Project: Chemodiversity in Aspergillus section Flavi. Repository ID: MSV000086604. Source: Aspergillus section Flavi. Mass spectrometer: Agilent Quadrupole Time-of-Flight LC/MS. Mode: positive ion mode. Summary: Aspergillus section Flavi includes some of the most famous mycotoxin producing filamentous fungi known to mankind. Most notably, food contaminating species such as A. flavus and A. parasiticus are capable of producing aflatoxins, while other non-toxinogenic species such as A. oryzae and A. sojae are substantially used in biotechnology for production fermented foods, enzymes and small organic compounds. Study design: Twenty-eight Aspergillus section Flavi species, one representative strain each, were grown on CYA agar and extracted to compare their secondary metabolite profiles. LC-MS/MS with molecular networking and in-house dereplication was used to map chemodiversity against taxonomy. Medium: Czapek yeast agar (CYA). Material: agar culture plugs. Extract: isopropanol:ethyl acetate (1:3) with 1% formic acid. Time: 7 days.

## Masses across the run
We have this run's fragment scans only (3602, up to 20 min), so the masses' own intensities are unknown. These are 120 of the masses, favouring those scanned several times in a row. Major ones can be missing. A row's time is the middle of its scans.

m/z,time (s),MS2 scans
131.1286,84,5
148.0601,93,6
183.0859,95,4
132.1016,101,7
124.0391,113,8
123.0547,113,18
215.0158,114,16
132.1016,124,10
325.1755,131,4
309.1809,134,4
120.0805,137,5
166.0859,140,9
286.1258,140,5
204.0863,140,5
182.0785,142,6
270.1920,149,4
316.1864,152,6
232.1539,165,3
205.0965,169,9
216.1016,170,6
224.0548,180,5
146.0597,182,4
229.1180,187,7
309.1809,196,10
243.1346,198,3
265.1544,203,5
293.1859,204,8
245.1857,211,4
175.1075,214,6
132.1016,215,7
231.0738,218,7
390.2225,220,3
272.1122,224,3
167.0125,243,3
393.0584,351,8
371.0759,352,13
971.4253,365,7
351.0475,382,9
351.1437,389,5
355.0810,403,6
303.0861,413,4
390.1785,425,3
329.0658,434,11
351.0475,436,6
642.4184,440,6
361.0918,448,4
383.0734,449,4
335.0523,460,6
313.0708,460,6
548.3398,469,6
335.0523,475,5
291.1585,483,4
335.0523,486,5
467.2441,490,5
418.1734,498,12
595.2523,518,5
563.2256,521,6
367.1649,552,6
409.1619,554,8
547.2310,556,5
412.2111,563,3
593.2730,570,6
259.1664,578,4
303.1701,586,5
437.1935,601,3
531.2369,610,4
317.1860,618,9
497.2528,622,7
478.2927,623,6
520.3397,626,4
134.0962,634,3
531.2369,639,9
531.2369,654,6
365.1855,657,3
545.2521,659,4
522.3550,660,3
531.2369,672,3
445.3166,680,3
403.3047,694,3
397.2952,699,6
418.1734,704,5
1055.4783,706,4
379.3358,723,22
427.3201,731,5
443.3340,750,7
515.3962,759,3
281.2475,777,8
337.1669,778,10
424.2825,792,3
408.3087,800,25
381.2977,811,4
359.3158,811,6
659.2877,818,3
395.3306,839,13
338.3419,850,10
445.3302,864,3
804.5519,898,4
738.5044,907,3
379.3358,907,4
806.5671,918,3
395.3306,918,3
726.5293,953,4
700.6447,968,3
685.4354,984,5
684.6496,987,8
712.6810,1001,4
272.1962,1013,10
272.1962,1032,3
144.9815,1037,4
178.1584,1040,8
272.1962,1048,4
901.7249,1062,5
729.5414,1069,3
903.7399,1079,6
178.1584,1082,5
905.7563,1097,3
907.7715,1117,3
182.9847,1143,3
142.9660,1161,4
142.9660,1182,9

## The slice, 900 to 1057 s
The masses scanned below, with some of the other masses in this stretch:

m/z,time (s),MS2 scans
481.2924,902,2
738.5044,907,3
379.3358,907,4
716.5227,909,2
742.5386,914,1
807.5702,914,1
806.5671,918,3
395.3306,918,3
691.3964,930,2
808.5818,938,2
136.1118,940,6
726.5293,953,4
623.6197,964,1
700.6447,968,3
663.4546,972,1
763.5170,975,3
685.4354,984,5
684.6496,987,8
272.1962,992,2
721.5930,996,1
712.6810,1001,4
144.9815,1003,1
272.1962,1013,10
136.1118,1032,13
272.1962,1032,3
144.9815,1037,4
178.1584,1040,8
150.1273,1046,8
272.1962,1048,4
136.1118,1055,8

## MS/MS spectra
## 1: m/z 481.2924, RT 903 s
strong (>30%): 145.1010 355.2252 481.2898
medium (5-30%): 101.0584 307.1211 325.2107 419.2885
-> Ion C28H42NaO5+, likely [M+Na]+ of C28H42O5; structure open. This scan alone may not settle the call.
Annotated peaks: m/z 481.2898 C28H42NaO5+ (precursor); m/z 145.1010 C11H13+
Candidates for C28H42O5 [M+Na]+, with the chance of each: 0.29 Chaxine B, CC(C)C(C)C=CC(C)C1CCC2C(=CC(=O)OC3(C)CCC(O)CC3=O)C(=O)CCC21C; 0.71 none of these

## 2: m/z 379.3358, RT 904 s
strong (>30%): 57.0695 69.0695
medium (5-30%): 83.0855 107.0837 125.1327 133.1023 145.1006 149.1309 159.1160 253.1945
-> The ion is C28H43+.
Annotated peaks: m/z 253.1945 C19H25+ loss of C9H18; m/z 159.1160 C12H15+; m/z 145.1006 C11H13+; m/z 125.1327 C9H17+; m/z 83.0855 C6H11+; m/z 69.0695 C5H9+; m/z 57.0695 C4H9+
Candidates, with the chance of each: 0.26 Ergosterol, CC(C)C(C)C=CC(C)C1CCC2C3=CC=C4CC(O)CCC4(C)C3CCC21C as [M+H-H2O]+; 0.08 CC(C)C(C)C=CC(C)C1CCC2C3C(O)C=C4CC(O)CCC4(C)C3CCC12C as [M+H-2H2O]+; 0.04 CC1=C(C=CC2=CCCC3(C)C2CCC3C(C)C=CC(C)C(C)C)CC(O)CC1 as [M+H-H2O]+; 0.03 ergosta-7,22-diene-3beta,6beta-diol, CC(C)C(C)C=CC(C)C1CCC2C3=CC(O)C4CC(O)CCC4(C)C3CCC21C as [M+H-2H2O]+; 0.59 none of these

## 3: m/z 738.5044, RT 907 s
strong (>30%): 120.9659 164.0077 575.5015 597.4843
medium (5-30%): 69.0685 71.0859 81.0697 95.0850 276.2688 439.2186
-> Ion C39H74NNaO8P+, likely [M+Na]+ of C39H74NO8P; structure open.
Annotated peaks: m/z 439.2186 C21H37NaO6P+; m/z 276.2688 C19H34N+; m/z 164.0077 C2H8NNaO4P+; m/z 95.0850 C7H11+; m/z 81.0697 C6H9+; m/z 71.0859 C5H11+

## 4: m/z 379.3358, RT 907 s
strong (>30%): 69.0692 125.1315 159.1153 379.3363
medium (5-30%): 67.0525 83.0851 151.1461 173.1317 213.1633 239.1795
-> Tentative composition C28H43+.
Annotated peaks: m/z 379.3363 C28H43+ (precursor); m/z 239.1795 C18H23+ loss of C10H20; m/z 213.1633 C16H21+ loss of C12H22; m/z 173.1317 C13H17+; m/z 125.1315 C9H17+; m/z 83.0851 C6H11+; m/z 69.0692 C5H9+

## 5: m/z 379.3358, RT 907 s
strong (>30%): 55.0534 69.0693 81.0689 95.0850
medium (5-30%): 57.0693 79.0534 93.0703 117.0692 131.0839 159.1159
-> The ion is C28H43+. Likely class: Steroids and steroid derivatives. This scan alone may not settle the call.
Annotated peaks: m/z 159.1159 C12H15+; m/z 117.0692 C9H9+; m/z 95.0850 C7H11+; m/z 93.0703 C7H9+; m/z 81.0689 C6H9+; m/z 79.0534 C6H7+; m/z 69.0693 C5H9+; m/z 57.0693 C4H9+; m/z 55.0534 C4H7+
Candidates, with the chance of each: 0.23 Ergosterol, CC(C)C(C)C=CC(C)C1CCC2C3=CC=C4CC(O)CCC4(C)C3CCC21C as [M+H-H2O]+; 0.07 CC(C)C(C)C=CC(C)C1CCC2C3C(O)C=C4CC(O)CCC4(C)C3CCC12C as [M+H-2H2O]+; 0.04 CC1=C(C=CC2=CCCC3(C)C2CCC3C(C)C=CC(C)C(C)C)CC(O)CC1 as [M+H-H2O]+; 0.03 ergosta-7,22-diene-3beta,6beta-diol, CC(C)C(C)C=CC(C)C1CCC2C3=CC(O)C4CC(O)CCC4(C)C3CCC21C as [M+H-2H2O]+; 0.63 none of these

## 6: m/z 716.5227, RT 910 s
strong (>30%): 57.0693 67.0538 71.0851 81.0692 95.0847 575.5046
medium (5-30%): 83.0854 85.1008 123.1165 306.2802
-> Elutes with scan 3, and the two masses fit one molecule, C39H74NO8P, as [M+Na]+ there and [M+H]+ here. Level 3: PE 34:2 | C39H74NO8P | [M+H]+.
Annotated peaks: m/z 575.5046 C37H67O4+ loss of C2H8NO4P; m/z 123.1165 C9H15+; m/z 95.0847 C7H11+; m/z 85.1008 C6H13+; m/z 83.0854 C6H11+; m/z 81.0692 C6H9+; m/z 71.0851 C5H11+; m/z 67.0538 C5H7+; m/z 57.0693 C4H9+

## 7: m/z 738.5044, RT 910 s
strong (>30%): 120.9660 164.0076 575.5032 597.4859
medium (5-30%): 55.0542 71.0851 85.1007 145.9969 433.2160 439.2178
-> Comes out with scan 6, and the two masses fit one molecule, C39H74NO8P, as [M+H]+ there and [M+Na]+ here. So this ion is probably C39H74NNaO8P+.
Annotated peaks: m/z 575.5032 C37H67O4+ loss of C2H7NNaO4P; m/z 164.0076 C2H8NNaO4P+; m/z 145.9969 C2H6NNaO3P+; m/z 85.1007 C6H13+; m/z 71.0851 C5H11+; m/z 55.0542 C4H7+

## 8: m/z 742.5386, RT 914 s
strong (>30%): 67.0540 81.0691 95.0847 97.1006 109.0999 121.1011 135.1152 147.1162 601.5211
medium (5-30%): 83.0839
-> Lipid: PE 36:3 (C41H76NO8P, [M+H]+).
Annotated peaks: m/z 147.1162 C11H15+; m/z 121.1011 C9H13+; m/z 97.1006 C7H13+; m/z 95.0847 C7H11+; m/z 81.0691 C6H9+; m/z 67.0540 C5H7+

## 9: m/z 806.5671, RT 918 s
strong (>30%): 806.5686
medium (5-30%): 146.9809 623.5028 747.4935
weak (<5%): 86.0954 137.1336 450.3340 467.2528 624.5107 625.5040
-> Likely the lipid PC 36:3 (C44H82NO8P, [M+Na]+).
Annotated peaks: m/z 806.5686 C44H82NNaO8P+ (precursor); m/z 747.4935 C41H73NaO8P+ loss of C3H9N; m/z 146.9809 C2H5NaO4P+; m/z 86.0954 C5H12N+

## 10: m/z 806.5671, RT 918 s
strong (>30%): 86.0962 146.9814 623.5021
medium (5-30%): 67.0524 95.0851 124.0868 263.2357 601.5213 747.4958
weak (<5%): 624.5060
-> Ion C44H82NNaO8P+, likely [M+Na]+ of C44H82NO8P; structure open.
Annotated peaks: m/z 601.5213 C42H67NO+•; m/z 263.2357 C18H31O+; m/z 146.9814 C2H5NaO4P+; m/z 95.0851 C7H11+; m/z 86.0962 C5H12N+

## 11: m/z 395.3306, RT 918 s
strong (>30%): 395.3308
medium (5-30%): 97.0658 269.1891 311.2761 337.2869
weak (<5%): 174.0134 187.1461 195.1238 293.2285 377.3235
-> Tentative composition C28H43O+.

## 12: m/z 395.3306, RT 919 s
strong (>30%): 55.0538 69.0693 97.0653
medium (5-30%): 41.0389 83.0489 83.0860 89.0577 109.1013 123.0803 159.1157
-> Ion C28H43O+, likely [M+H]+ of C28H42O; structure open.
Annotated peaks: m/z 159.1157 C12H15+; m/z 123.0803 C8H11O+; m/z 109.1013 C8H13+; m/z 97.0653 C6H9O+; m/z 83.0860 C6H11+; m/z 83.0489 C5H7O+; m/z 69.0693 C5H9+; m/z 55.0538 C4H7+; m/z 41.0389 C3H5+
Candidates for C28H42O [M+H]+, with the chance of each: 0.14 CC(C)C(C)C=CC(C)C1CCC2=C3CCC4=CC(=O)CCC4(C)C3CCC21C (in silico); 0.05 CC(C)C(C)C=CC(C)C1CCC2C1CCC1C3(C)CCC(=O)C=C3C=CC21C; 0.81 none of these

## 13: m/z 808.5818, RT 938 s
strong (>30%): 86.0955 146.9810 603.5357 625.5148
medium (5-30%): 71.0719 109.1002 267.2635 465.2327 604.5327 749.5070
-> Tentative composition C44H84NNaO8P+.
Annotated peaks: m/z 749.5070 C41H75NaO8P+ loss of C3H9N; m/z 146.9810 C2H5NaO4P+; m/z 109.1002 C8H13+; m/z 86.0955 C5H12N+

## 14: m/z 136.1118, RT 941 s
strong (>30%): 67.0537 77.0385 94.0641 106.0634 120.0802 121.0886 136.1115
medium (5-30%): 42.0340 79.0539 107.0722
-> The ion is C9H14N+.
Annotated peaks: m/z 136.1115 C9H14N+ (precursor); m/z 121.0886 C8H11N+•; m/z 120.0802 C8H10N+ loss of CH4; m/z 107.0722 C7H9N+•; m/z 94.0641 C6H8N+ loss of C3H6; m/z 79.0539 C6H7+ loss of C3H7N; m/z 77.0385 C6H5+ loss of C3H9N; m/z 67.0537 C5H7+ loss of C4H7N; m/z 42.0340 C2H4N+ loss of C7H10

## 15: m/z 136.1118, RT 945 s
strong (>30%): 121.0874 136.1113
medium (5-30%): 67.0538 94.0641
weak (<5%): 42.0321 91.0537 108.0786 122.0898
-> The ion is C9H14N+. This scan alone may not settle the call.
Annotated peaks: m/z 136.1113 C9H14N+ (precursor); m/z 121.0874 C8H11N+•; m/z 94.0641 C6H8N+ loss of C3H6; m/z 67.0538 C5H7+ loss of C4H7N

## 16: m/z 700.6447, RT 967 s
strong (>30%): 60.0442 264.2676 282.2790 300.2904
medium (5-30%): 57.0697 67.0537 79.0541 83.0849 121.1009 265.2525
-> The ion is C42H86NO6+. Likely class: Sphingolipids.
Annotated peaks: m/z 300.2904 C18H38NO2+; m/z 282.2790 C18H36NO+; m/z 265.2525 C18H33O+; m/z 264.2676 C18H34N+; m/z 121.1009 C9H13+; m/z 83.0849 C6H11+; m/z 79.0541 C6H7+; m/z 67.0537 C5H7+; m/z 60.0442 C2H6NO+; m/z 57.0697 C4H9+

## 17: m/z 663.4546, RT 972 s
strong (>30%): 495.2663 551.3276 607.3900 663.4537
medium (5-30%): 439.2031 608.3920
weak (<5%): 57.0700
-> Formula C42H63O4P, ion [M+H]+. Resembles Tris(2,4-di-tert-butylphenyl)phosphate (CC(C)(C)c1ccc(OP(=O)(Oc2ccc(C(C)(C)C)cc2C(C)(C)C)Oc2ccc(C(C)(C)C)cc2C(C)(C)C)c(C(C)(C)C)c1) but not peak for peak; possibly an isomer.
Annotated peaks: m/z 663.4537 C42H64O4P+ (precursor); m/z 607.3900 C38H56O4P+ loss of C4H8; m/z 551.3276 C34H48O4P+ loss of C8H16; m/z 495.2663 C30H40O4P+ loss of C12H24; m/z 439.2031 C26H32O4P+

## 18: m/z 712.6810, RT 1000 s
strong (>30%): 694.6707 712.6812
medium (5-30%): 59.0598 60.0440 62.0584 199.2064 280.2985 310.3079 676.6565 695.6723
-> A weak lead: Cer 44:0;O4, C44H89NO5, [M+H]+. This scan alone may not settle the call.
Annotated peaks: m/z 712.6812 C44H90NO5+ (precursor); m/z 694.6707 C44H88NO4+ loss of H2O; m/z 676.6565 C44H86NO3+ loss of 2 H2O; m/z 280.2985 C19H38N+; m/z 60.0440 C2H6NO+

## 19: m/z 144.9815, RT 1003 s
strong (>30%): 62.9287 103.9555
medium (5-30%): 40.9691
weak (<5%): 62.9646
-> Tentative composition C2H7ClO3P+. This scan alone may not settle the call. Some main peaks are unassigned, so the spectrum may be mixed.

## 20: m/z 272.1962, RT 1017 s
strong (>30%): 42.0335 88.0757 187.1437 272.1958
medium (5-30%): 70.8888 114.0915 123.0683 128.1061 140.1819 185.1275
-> Tentative composition C13H26N3O3+. This scan alone may not settle the call.
Annotated peaks: m/z 272.1958 C13H26N3O3+ (precursor); m/z 187.1437 C9H19N2O2+ loss of C4H7NO; m/z 185.1275 C9H17N2O2+ loss of C4H9NO; m/z 128.1061 C7H14NO+ loss of C6H12N2O2; m/z 123.0683 C7H9NO+•; m/z 114.0915 C6H12NO+ loss of C7H14N2O2; m/z 88.0757 C4H10NO+ loss of C9H16N2O2; m/z 42.0335 C2H4N+

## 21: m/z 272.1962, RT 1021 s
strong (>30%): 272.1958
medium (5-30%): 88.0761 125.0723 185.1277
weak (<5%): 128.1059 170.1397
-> Ion C13H26N3O3+, likely [M+H]+ of C13H25N3O3; structure open. This scan alone may not settle the call.
Annotated peaks: m/z 272.1958 C13H26N3O3+ (precursor); m/z 185.1277 C9H17N2O2+ loss of C4H9NO; m/z 128.1059 C7H14NO+ loss of C6H12N2O2; m/z 88.0761 C4H10NO+ loss of C9H16N2O2

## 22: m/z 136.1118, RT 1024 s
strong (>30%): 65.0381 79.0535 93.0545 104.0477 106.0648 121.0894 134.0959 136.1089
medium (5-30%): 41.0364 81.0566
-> By mass alone: 134.0959 C9H12N+, 106.0648 C7H8N+, 79.0535 C6H7+, 65.0381 C5H5+.

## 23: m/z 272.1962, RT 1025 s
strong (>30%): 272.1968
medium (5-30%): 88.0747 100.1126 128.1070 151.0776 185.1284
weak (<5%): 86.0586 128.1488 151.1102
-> Ion C13H26N3O3+, likely [M+H]+ of C13H25N3O3; structure open. This scan alone may not settle the call.
Annotated peaks: m/z 272.1968 C13H26N3O3+ (precursor); m/z 185.1284 C9H17N2O2+ loss of C4H9NO; m/z 128.1070 C7H14NO+ loss of C6H12N2O2; m/z 100.1126 C6H14N+ loss of C7H12N2O3; m/z 88.0747 C4H10NO+ loss of C9H16N2O2

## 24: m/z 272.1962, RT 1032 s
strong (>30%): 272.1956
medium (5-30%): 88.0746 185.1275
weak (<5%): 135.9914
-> Ion C13H26N3O3+, likely [M+H]+ of C13H25N3O3; structure open. This scan alone may not settle the call.
Annotated peaks: m/z 272.1956 C13H26N3O3+ (precursor); m/z 185.1275 C9H17N2O2+ loss of C4H9NO; m/z 88.0746 C4H10NO+ loss of C9H16N2O2

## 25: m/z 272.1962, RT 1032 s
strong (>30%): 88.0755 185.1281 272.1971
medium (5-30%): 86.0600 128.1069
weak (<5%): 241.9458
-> Ion C13H26N3O3+, likely [M+H]+ of C13H25N3O3; structure open. This scan alone may not settle the call.
Annotated peaks: m/z 272.1971 C13H26N3O3+ (precursor); m/z 185.1281 C9H17N2O2+ loss of C4H9NO; m/z 128.1069 C7H14NO+ loss of C6H12N2O2; m/z 88.0755 C4H10NO+ loss of C9H16N2O2; m/z 86.0600 C4H8NO+ loss of C9H18N2O2

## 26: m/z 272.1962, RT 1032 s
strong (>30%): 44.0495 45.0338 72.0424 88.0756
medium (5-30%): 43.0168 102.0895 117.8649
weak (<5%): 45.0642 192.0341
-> Ion C13H26N3O3+, likely [M+H]+ of C13H25N3O3; structure open. This scan alone may not settle the call.
Annotated peaks: m/z 88.0756 C4H10NO+ loss of C9H16N2O2; m/z 45.0338 C2H5O+; m/z 44.0495 C2H6N+

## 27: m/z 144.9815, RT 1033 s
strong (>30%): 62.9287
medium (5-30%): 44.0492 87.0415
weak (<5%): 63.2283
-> Tentative composition C2H7ClO3P+. Some main peaks are unassigned, so the spectrum may be mixed.

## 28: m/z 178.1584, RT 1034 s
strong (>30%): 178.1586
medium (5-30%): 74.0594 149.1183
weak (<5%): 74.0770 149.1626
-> Tentative composition C12H20N+. This scan alone may not settle the call.

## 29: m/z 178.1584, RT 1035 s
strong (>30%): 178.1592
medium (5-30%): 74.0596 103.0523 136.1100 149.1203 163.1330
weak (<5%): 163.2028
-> Tentative composition C12H20N+.

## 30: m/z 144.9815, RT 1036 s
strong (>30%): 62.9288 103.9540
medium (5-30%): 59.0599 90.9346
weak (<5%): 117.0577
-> Likely inorganic or metal-containing ion.

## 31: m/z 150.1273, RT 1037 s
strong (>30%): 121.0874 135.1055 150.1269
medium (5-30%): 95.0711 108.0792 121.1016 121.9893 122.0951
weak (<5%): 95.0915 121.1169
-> The ion is C10H16N+. This scan alone may not settle the call.

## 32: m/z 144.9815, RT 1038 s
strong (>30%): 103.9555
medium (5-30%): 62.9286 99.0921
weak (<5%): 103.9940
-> Tentative composition C2H7ClO3P+. Some main peaks are unassigned, so the spectrum may be mixed.

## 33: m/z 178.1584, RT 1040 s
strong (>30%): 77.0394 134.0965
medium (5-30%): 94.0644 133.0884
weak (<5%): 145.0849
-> Ion C12H20N+, likely [M+H]+ of C12H19N; structure open.
Annotated peaks: m/z 134.0965 C9H12N+ loss of C3H8; m/z 94.0644 C6H8N+ loss of C6H12

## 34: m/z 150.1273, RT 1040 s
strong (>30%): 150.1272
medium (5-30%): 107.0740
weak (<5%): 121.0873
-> The ion is C10H16N+. This scan alone may not settle the call.

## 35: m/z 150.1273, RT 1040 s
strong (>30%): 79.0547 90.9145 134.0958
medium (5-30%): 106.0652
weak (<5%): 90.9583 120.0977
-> The ion is C10H16N+.
Annotated peaks: m/z 134.0958 C9H12N+ loss of CH4; m/z 106.0652 C7H8N+ loss of C3H8; m/z 79.0547 C6H7+ loss of C4H9N

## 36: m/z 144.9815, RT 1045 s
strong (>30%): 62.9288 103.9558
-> Tentative composition C2H7ClO3P+. Some main peaks are unassigned, so the spectrum may be mixed.

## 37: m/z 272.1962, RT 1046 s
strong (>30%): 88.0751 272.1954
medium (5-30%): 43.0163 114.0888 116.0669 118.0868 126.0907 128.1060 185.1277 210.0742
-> Candidate ion formulas, none certain: C13H26N3O3+ 0.77. The first would be C13H25N3O3 as [M+H]+. Under C13H26N3O3+: peaks explained: 185.1277 C9H17N2O2+, 128.1060 C7H14NO+, 126.0907 C7H12NO+, 118.0868 C5H12NO2+, 88.0751 C4H10NO+.

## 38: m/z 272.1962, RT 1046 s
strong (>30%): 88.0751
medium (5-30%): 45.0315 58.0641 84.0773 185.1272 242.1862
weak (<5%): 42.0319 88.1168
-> Candidate ion formulas, none certain: C13H26N3O3+ 0.71. The first would be C13H25N3O3 as [M+H]+. Under C13H26N3O3+: fragments: 242.1862 C12H24N3O2+, 185.1272 C9H17N2O2+, 88.0751 C4H10NO+, 58.0641 C3H8N+.

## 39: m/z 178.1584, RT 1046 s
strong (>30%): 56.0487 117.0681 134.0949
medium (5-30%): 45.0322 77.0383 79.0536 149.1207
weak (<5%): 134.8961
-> Tentative composition C12H20N+. Some main peaks are unassigned, so the spectrum may be mixed.

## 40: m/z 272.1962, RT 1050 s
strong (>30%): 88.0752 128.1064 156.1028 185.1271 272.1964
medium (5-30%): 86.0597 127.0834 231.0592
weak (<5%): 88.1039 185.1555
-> By mass alone: 88.0752 C4H10NO+, 86.0597 C4H8NO+.

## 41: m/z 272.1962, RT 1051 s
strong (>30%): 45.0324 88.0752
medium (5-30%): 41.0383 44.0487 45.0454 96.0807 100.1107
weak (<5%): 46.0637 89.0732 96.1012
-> Candidate ion formulas, none certain: C13H26N3O3+ 0.75. The first would be C13H25N3O3 as [M+H]+. Under C13H26N3O3+: assigned ions: 96.0807 C6H10N+, 88.0752 C4H10NO+, 44.0487 C2H6N+, 41.0383 C3H5+.

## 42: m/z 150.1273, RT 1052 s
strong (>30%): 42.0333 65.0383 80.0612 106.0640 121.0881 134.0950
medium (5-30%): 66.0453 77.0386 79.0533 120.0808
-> The ion is C10H16N+.
Annotated peaks: m/z 121.0881 C8H11N+•; m/z 120.0808 C8H10N+ loss of C2H6; m/z 106.0640 C7H8N+ loss of C3H8; m/z 79.0533 C6H7+ loss of C4H9N; m/z 77.0386 C6H5+ loss of C4H11N; m/z 65.0383 C5H5+ loss of C5H11N; m/z 42.0333 C2H4N+ loss of C8H12

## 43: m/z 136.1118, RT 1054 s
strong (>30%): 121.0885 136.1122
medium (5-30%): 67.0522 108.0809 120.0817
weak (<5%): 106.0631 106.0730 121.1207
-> The ion is C9H14N+. This scan alone may not settle the call.
Annotated peaks: m/z 136.1122 C9H14N+ (precursor); m/z 121.0885 C8H11N+•; m/z 108.0809 C7H10N+ loss of C2H4

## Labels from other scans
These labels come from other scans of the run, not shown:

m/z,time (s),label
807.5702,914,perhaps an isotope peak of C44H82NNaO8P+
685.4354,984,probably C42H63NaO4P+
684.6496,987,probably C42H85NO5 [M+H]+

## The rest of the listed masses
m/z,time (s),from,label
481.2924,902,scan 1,probably C28H42O5 [M+Na]+
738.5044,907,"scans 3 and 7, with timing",probably [M+Na]+ of the molecule that gives 716.5227 (PE 34:2)
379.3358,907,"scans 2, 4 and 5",C28H43+
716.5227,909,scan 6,"PE 34:2, C39H74NO8P [M+H]+"
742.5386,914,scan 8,"PE 36:3, C41H76NO8P [M+H]+"
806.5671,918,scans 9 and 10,"likely PC 36:3, C44H82NO8P [M+Na]+"
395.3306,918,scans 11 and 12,probably C28H42O [M+H]+
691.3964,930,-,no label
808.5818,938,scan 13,tentatively C44H84NNaO8P+
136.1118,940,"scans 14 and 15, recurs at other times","C9H14N+ (perhaps background, or a peak's tail)"
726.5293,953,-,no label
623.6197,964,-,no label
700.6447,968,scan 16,C42H86NO6+
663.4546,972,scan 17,"tentatively Tris(2,4-di-tert-butylphenyl)phosphate or an isomer, C42H63O4P [M+H]+, usually a lab contaminant"
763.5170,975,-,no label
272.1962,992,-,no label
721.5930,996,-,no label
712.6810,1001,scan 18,"tentatively Cer 44:0;O4, C44H89NO5 [M+H]+"
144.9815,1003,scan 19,tentatively C2H7ClO3P+ (the spectrum may be mixed)
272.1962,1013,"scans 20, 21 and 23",probably C13H25N3O3 [M+H]+
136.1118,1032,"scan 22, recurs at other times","no label (perhaps background, or a peak's tail)"
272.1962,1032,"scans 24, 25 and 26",probably C13H25N3O3 [M+H]+
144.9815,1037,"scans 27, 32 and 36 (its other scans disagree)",tentatively C2H7ClO3P+ (the spectrum may be mixed)
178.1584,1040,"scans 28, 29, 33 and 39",probably C12H19N [M+H]+
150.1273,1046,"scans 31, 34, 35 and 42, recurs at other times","probably C10H16N+ (perhaps background, or a peak's tail)"
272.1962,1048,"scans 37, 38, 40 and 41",no label
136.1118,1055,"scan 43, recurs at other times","probably C9H14N+ (perhaps background, or a peak's tail)"

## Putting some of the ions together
- At 909 s, 2 masses probably come from one molecule, PE 34:2 (C39H74NO8P): 716.5227 [M+H]+ and 738.5044 [M+Na]+.